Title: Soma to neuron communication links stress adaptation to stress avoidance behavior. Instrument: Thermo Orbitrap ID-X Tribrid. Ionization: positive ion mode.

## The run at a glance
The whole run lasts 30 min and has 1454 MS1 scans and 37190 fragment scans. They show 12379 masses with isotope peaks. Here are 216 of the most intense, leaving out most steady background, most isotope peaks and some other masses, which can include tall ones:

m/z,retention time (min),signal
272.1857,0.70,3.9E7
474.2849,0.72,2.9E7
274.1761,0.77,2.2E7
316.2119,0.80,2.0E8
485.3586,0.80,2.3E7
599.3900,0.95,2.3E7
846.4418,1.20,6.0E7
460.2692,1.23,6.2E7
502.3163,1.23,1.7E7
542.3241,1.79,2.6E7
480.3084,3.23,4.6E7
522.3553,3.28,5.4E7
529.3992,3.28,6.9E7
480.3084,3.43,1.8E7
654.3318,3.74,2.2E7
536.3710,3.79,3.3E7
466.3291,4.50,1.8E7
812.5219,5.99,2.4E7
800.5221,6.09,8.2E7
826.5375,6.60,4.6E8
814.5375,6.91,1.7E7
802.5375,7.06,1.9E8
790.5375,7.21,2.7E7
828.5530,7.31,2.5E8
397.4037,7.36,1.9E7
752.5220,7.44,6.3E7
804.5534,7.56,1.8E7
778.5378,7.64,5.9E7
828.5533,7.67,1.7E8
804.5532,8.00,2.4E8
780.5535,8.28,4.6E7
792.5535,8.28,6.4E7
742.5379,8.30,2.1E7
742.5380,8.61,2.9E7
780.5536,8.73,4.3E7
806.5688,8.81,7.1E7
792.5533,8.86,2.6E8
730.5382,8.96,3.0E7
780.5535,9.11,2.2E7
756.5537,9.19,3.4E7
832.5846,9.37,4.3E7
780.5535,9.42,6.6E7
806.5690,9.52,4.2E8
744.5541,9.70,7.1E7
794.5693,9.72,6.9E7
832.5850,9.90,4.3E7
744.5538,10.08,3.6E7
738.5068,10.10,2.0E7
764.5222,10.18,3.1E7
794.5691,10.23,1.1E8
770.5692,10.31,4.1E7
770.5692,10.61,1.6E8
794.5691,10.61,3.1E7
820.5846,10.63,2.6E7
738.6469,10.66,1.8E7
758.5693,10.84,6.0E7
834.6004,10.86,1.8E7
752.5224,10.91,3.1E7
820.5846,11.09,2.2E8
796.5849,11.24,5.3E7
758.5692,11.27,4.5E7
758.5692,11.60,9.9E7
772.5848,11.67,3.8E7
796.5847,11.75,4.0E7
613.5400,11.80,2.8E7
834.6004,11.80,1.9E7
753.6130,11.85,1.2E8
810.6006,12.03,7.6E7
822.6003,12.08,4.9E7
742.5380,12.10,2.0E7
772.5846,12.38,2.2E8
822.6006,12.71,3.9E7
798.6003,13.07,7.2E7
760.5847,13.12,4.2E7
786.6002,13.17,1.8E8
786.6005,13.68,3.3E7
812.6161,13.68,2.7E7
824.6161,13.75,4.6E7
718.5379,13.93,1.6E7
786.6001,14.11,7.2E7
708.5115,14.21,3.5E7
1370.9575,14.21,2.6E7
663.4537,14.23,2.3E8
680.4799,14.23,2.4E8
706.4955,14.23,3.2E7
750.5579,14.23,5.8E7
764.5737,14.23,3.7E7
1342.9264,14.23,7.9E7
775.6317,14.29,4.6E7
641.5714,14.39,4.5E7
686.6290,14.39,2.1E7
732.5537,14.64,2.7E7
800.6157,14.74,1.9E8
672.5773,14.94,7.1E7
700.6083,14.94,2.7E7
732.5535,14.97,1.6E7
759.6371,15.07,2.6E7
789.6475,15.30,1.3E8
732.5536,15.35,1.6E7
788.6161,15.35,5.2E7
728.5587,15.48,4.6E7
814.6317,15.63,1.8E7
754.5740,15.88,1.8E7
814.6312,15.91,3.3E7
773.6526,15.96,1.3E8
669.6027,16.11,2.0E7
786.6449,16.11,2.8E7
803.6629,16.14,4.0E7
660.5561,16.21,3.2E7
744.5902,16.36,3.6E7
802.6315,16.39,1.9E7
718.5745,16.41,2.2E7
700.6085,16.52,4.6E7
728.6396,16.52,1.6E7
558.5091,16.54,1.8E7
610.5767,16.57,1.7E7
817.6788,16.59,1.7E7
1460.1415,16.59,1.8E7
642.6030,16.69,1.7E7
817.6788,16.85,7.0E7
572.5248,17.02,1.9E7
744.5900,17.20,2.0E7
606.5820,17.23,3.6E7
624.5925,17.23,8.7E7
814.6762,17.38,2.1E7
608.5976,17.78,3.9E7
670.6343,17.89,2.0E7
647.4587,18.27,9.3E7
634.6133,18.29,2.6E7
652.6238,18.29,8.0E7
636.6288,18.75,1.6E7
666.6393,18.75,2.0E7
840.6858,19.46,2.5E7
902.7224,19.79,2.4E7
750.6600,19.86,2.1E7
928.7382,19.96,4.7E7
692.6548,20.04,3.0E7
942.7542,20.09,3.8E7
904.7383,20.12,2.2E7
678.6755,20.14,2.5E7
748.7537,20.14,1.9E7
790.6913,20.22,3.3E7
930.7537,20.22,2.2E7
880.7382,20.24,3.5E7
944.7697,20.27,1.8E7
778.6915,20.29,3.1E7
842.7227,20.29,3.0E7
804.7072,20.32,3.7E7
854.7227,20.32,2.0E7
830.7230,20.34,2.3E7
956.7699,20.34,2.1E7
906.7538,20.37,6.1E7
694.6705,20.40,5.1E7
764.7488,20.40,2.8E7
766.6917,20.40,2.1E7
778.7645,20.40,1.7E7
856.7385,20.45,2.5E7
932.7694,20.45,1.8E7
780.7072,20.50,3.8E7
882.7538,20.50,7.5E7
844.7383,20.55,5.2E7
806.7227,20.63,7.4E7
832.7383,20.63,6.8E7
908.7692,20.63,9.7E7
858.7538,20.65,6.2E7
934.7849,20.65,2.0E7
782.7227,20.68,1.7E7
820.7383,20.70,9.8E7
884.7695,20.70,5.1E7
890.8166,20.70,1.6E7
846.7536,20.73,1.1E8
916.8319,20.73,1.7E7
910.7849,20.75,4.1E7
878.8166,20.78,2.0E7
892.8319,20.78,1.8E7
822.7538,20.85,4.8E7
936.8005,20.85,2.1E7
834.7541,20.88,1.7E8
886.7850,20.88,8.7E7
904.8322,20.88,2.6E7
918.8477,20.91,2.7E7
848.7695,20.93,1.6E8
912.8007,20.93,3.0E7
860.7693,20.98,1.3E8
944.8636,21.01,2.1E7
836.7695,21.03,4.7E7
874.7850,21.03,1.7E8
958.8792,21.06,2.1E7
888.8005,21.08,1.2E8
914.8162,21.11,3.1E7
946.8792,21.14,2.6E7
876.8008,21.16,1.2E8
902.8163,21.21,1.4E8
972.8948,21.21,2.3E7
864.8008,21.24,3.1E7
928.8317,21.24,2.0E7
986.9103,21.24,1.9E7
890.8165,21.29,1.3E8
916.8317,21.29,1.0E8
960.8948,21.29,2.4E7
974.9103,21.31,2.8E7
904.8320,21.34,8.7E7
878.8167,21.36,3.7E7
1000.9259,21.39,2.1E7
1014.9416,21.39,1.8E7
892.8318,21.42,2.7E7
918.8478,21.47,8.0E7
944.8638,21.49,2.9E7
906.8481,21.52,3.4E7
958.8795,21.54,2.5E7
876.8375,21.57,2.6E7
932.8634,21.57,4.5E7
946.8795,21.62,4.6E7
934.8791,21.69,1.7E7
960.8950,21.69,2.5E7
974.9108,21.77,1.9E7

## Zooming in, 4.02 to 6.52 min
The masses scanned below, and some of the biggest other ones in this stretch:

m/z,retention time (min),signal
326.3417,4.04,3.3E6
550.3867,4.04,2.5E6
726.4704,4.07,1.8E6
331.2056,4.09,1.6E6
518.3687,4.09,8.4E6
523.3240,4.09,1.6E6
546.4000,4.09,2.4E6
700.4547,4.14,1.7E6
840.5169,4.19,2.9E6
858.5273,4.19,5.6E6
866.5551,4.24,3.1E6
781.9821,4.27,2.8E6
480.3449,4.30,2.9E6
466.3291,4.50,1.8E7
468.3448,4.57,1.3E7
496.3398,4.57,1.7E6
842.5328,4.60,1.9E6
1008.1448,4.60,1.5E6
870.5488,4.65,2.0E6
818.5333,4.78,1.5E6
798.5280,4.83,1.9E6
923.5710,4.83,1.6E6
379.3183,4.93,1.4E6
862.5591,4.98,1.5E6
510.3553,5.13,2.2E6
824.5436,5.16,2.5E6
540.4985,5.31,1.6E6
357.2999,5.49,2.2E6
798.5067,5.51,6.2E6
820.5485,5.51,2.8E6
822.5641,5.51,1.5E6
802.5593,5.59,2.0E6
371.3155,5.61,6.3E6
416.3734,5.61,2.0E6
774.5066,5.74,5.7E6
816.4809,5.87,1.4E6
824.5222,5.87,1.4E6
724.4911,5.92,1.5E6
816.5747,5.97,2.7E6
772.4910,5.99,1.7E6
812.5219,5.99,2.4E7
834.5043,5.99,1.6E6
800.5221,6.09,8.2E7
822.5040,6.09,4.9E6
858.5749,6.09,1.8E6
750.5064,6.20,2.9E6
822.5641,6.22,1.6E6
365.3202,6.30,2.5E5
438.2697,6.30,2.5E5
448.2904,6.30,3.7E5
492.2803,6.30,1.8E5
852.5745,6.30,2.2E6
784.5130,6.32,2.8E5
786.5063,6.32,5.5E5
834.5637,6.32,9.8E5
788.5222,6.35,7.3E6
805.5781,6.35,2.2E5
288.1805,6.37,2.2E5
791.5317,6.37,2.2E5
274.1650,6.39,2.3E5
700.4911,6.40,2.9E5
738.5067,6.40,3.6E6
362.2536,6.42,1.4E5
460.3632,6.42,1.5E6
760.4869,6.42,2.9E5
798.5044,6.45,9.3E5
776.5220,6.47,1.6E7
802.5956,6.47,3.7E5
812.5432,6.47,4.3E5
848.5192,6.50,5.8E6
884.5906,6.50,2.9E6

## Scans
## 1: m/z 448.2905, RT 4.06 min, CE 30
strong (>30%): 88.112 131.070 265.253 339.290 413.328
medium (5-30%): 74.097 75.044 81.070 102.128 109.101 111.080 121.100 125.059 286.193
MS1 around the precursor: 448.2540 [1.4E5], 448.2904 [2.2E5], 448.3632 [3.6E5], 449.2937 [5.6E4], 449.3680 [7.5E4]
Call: By mass alone: 131.070 C6H11O3+, 125.059 C7H9O2+, 111.080 C7H11O+, 109.101 C8H13+, 102.128 C6H16N+, 88.112 C5H14N+, 81.070 C6H9+, 75.044 C3H7O2+, 74.097 C4H12N+. No confident formula. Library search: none. The spectrum may be mixed.

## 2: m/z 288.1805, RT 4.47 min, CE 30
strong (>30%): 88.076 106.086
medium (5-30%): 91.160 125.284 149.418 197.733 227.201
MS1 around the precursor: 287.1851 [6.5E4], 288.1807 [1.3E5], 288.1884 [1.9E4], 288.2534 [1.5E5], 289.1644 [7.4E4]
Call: Best ion formula, uncertain: C14H26NO5+. This scan alone may not settle the call. The spectrum may be mixed.
Peak assignments: 106.086 = C4H12NO2+ | 88.076 = C4H10NO+

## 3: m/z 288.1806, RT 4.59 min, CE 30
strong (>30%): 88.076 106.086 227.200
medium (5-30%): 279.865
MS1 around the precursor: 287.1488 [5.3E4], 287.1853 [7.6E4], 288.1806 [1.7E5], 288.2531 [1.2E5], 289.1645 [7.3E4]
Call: Ion formula C14H26NO5+; adduct and structure open. This scan alone may not settle the call. The spectrum may be mixed.
Peak assignments: 106.086 = C4H12NO2+ | 88.076 = C4H10NO+
Candidates for C14H25NO5 [M+H]+, with the chance of each: O=C(O)CC1(CC(=O)N(CCO)CCO)CCCCC1, p=28% | not listed, p=72%

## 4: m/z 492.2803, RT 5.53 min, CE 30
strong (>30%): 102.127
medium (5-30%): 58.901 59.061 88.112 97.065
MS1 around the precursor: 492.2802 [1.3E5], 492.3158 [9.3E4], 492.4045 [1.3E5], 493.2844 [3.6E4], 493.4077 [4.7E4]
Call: By mass alone: 102.127 C6H16N+, 97.065 C6H9O+, 88.112 C5H14N+, 59.061 C2H7N2+. No confident formula. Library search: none. The spectrum may be mixed.

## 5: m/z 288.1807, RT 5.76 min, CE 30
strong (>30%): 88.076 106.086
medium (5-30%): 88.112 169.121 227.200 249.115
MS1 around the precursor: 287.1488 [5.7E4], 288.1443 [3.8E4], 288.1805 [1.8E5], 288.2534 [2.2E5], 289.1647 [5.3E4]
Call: Ion formula C14H26NO5+; adduct and structure open. This scan alone may not settle the call. The spectrum may be mixed.
Peak assignments: 169.121 = C10H17O2+ | 106.086 = C4H12NO2+ | 88.112 = C5H14N+ | 88.076 = C4H10NO+

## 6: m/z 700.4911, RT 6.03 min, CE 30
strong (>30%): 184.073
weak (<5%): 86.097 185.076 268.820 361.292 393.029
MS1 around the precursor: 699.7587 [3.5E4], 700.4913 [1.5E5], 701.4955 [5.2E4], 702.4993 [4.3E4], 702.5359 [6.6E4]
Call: Fragments are those of a phosphatidylcholine. Mass fits PC 30:3, C38H70NO8P, as [M+H]+.
Peak assignments: 184.073 = C5H15NO4P+ | 86.097 = C5H12N+

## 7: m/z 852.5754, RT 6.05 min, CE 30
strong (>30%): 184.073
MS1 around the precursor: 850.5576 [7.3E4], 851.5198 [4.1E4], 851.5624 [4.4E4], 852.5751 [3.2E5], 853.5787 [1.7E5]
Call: Ion formula C47H83NO10P+; adduct and structure open.
Peak assignments: 184.073 = C5H15NO4P+

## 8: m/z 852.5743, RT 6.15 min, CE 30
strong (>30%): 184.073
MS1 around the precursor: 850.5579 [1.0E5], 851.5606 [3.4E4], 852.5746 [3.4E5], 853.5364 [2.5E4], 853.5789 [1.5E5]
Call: Best ion formula, uncertain: C47H83NO10P+.
Peak assignments: 184.073 = C5H15NO4P+

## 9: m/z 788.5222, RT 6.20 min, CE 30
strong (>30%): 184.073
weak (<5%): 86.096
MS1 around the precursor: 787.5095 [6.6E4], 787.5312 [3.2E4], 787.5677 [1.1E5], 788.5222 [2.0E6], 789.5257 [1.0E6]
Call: Best ion formula, uncertain: C45H75NO8P+.
Peak assignments: 184.073 = C5H15NO4P+

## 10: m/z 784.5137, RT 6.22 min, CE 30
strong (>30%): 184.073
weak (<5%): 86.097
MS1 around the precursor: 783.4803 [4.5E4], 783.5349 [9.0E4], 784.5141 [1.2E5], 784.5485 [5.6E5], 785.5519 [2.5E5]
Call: Tentatively the lipid PC 34:5;O2 (C42H74NO10P, [M+H]+). The spectrum may be mixed.
Peak assignments: 184.073 = C5H15NO4P+

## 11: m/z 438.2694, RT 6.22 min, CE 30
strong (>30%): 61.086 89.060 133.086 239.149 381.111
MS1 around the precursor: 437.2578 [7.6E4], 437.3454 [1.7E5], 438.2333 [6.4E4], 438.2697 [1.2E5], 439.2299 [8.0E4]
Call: Best ion formula, uncertain: C20H40NO9+. The call may need more than this one scan. The spectrum may be mixed.
Peak assignments: 239.149 = C10H23O6+ | 133.086 = C6H13O3+ | 89.060 = C4H9O2+

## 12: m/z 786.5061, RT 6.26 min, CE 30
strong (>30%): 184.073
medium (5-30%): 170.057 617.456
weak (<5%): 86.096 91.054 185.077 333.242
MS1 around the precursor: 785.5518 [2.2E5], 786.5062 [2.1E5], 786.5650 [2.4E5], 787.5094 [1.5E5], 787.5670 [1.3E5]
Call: Ion formula C45H73NO8P+; adduct and structure open. Class: Glycerophospholipids.
Peak assignments: 617.456 = C41H61O4+ | 184.073 = C5H15NO4P+ | 170.057 = C4H13NO4P+ | 86.096 = C5H12N+

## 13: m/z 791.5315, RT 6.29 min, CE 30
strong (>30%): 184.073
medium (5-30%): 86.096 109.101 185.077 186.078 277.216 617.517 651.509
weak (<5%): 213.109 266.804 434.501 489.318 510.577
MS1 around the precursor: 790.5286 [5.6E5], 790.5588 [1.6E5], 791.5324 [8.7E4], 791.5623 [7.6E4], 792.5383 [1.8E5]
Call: By mass alone: 109.101 C8H13+, 86.096 C5H12N+. No confident formula. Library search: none.

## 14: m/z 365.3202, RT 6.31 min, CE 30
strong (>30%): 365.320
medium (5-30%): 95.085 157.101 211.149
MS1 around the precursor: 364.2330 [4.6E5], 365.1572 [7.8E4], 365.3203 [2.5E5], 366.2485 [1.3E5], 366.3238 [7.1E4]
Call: Ion formula C27H41+; adduct and structure open. Another ion of the same compound would help confirm this.
Peak assignments: 365.320 = precursor | 157.101 = C12H13+ | 95.085 = C7H11+

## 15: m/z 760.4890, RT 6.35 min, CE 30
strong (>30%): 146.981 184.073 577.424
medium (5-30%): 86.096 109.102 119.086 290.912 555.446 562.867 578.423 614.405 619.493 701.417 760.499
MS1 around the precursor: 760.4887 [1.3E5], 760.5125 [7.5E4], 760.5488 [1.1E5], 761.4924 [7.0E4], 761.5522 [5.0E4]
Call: Best ion formula, uncertain: C41H72NNaO8P+. Class: Glycerophospholipids. Another ion of the same compound would help confirm this. The spectrum may be mixed.
Peak assignments: 577.424 = C38H57O4+ | 146.981 = C2H5NaO4P+ | 119.086 = C9H11+ | 109.102 = C8H13+ | 86.096 = C5H12N+

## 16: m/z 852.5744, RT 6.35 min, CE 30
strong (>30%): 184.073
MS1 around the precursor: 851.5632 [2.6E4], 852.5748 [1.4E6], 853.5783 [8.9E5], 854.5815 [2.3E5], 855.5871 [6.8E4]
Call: Ion formula C47H83NO10P+; adduct and structure open.
Peak assignments: 184.073 = C5H15NO4P+

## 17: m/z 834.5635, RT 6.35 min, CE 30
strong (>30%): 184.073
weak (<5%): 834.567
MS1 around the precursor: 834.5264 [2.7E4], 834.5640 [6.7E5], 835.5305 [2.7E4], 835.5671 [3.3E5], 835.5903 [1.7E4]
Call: Best ion formula, uncertain: C47H81NO9P+.
Peak assignments: 834.567 = precursor | 184.073 = C5H15NO4P+

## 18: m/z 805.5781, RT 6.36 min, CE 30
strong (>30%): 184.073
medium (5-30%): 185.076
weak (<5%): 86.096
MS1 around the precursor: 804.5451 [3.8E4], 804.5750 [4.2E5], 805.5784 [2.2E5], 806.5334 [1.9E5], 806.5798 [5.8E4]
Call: Tentatively the lipid PS 37:1 (C43H82NO10P, [M+H]+). The selected precursor is its M+1 isotope peak.

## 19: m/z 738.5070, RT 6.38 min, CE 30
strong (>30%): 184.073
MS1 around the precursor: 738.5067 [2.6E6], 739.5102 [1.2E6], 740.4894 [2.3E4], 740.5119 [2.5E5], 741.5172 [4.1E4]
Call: Ion C41H73NO8P+, likely [M+H]+ of C41H72NO8P; structure open. Class: Glycerophospholipids.
Peak assignments: 184.073 = C5H15NO4P+

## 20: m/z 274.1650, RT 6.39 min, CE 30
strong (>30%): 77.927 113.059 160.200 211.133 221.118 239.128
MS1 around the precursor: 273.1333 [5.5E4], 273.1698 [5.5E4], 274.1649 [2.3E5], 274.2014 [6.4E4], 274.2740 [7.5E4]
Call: Ion C13H24NO5+, likely [M+NH4]+ of C13H20O5; structure open.
Peak assignments: 239.128 = C13H19O4+ loss of H2O + NH3 | 221.118 = C13H17O3+ loss of 2 H2O + NH3 | 211.133 = C12H19O3+ loss of CH5NO2 | 113.059 = C6H9O2+

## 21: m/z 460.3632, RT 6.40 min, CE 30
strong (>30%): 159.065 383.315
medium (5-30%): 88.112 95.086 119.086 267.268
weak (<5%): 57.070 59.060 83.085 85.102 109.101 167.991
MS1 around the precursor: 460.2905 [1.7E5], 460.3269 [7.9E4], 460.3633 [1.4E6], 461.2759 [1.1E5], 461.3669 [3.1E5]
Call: Ion formula C25H50NO6+; adduct and structure open. Class: Glycerolipids.
Peak assignments: 383.315 = C23H43O4+ loss of C2H7NO2 | 267.268 = C18H35O+ | 159.065 = C7H11O4+ | 119.086 = C9H11+ | 109.101 = C8H13+ | 95.086 = C7H11+ | 85.102 = C6H13+

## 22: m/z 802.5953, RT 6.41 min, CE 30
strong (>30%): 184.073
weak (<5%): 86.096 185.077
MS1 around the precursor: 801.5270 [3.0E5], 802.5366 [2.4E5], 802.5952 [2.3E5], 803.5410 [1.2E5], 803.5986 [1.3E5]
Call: Lipid PC 36:2;O (C44H84NO9P, [M+H]+); chains and positions are not fixed.
Peak assignments: 184.073 = C5H15NO4P+

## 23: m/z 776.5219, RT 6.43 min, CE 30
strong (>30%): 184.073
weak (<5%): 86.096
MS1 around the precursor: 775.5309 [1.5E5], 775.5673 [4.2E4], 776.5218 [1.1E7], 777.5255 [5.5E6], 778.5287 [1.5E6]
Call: Ion C44H75NO8P+, likely [M+H]+ of C44H74NO8P; structure open. Class: Glycerophospholipids.
Peak assignments: 184.073 = C5H15NO4P+

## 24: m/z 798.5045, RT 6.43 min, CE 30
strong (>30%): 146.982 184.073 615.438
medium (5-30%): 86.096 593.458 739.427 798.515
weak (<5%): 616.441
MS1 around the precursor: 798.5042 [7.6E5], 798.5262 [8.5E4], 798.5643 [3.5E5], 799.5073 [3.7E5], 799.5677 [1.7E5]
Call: Elutes with scan 23, and the two masses fit one molecule, C44H74NO8P, as [M+H]+ there and [M+Na]+ here. The ion is then C44H74NNaO8P+.
Peak assignments: 739.427 = C41H65NaO8P+ loss of C3H9N | 146.982 = C2H5NaO4P+ | 86.096 = C5H12N+

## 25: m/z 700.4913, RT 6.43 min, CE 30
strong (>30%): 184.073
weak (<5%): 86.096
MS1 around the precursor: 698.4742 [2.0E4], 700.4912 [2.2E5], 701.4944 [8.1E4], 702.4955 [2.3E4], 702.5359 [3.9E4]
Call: PC 30:3, C38H70NO8P, [M+H]+; phosphatidylcholine by its class-specific fragments. Sum composition; the individual chains are not resolved.
Peak assignments: 184.073 = C5H15NO4P+ | 86.096 = C5H12N+

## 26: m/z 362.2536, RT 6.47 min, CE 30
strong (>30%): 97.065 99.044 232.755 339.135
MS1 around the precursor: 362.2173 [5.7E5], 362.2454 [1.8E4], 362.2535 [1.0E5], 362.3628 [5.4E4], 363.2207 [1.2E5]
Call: Ion formula C18H36NO6+; adduct and structure open.
Peak assignments: 99.044 = C5H7O2+ | 97.065 = C6H9O+

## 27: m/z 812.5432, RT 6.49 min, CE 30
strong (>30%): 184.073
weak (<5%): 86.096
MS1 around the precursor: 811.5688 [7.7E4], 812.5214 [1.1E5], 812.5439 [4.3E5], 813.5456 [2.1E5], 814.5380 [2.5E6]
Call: Ion formula C44H79NO10P+; adduct and structure open. Class: Glycerophospholipids.
Peak assignments: 184.073 = C5H15NO4P+ | 86.096 = C5H12N+

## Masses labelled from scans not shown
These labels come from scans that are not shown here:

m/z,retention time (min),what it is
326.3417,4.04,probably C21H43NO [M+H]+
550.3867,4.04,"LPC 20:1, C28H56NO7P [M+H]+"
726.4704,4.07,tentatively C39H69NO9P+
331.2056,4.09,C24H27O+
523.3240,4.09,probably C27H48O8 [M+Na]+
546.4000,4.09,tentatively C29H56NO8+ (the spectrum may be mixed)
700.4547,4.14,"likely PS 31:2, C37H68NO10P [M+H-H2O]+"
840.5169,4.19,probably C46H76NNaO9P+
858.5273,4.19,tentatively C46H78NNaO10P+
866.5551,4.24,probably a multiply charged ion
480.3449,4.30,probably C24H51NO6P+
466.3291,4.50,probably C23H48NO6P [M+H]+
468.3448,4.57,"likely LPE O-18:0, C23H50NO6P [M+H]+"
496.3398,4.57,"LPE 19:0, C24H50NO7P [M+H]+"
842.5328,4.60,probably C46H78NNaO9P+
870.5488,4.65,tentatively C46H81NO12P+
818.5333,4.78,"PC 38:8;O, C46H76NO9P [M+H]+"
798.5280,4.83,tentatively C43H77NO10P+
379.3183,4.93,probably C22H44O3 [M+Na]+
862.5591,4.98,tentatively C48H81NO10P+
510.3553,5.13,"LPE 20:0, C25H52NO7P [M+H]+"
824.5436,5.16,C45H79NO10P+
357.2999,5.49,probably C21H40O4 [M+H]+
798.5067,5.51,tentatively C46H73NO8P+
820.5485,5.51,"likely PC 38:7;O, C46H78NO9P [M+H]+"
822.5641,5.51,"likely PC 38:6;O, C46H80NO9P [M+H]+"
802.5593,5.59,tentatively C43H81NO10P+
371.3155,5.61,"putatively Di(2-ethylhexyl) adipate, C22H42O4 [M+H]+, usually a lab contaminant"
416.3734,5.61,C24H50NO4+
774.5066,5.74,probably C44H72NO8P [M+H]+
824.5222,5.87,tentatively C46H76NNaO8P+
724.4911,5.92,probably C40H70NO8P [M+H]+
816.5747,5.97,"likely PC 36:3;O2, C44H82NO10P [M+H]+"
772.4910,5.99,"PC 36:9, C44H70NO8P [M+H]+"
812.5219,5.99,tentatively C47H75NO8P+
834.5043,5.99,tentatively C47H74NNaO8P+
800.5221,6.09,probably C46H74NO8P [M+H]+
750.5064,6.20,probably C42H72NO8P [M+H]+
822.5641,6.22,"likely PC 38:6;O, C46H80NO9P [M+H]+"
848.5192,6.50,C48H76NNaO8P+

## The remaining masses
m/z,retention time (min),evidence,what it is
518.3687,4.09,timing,probably [M+NH4]+ of the molecule that gives 523.3240 (C27H48O8)
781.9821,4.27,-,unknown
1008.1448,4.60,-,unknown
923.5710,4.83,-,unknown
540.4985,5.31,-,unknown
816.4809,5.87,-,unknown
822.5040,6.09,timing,probably [M+Na]+ of the molecule that gives 800.5221 (C46H74NO8P)
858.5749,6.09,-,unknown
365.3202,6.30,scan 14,probably C27H41+
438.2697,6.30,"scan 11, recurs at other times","tentatively C20H40NO9+ (the spectrum may be mixed) (perhaps background, or a peak's tail)"
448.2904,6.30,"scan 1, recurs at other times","unknown (perhaps background, or a peak's tail)"
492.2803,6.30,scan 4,unknown
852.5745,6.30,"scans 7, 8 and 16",C47H83NO10P+
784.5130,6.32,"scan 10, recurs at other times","tentatively PC 34:5;O2, C42H74NO10P [M+H]+ (the spectrum may be mixed) (perhaps background, or a peak's tail)"
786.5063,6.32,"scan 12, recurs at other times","C45H73NO8P+ (perhaps background, or a peak's tail)"
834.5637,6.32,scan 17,tentatively C47H81NO9P+
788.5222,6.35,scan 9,tentatively C45H75NO8P+
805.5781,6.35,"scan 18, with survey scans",probably an isotope peak of 804.5750
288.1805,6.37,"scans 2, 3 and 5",tentatively C14H26NO5+ (the spectrum may be mixed)
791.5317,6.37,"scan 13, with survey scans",probably an isotope peak of 788.5222
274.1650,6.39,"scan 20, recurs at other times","probably C13H20O5 [M+NH4]+ (perhaps background, or a peak's tail)"
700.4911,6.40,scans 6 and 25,"PC 30:3, C38H70NO8P [M+H]+"
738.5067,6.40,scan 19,probably C41H72NO8P [M+H]+
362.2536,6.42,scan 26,C18H36NO6+
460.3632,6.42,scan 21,C25H50NO6+
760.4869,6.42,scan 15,tentatively C41H72NNaO8P+ (the spectrum may be mixed)
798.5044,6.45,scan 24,C44H74NNaO8P+
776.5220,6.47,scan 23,probably C44H74NO8P [M+H]+
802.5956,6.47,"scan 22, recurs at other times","PC 36:2;O, C44H84NO9P [M+H]+ (perhaps background, or a peak's tail)"
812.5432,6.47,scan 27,C44H79NO10P+
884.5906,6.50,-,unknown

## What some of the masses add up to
- At 4.09 min, 2 masses probably come from one molecule, C27H48O8: 523.3240 [M+Na]+ and 518.3687 [M+NH4]+.
- At 6.09 min, 2 masses probably come from one molecule, C46H74NO8P: 800.5221 [M+H]+ and 822.5040 [M+Na]+.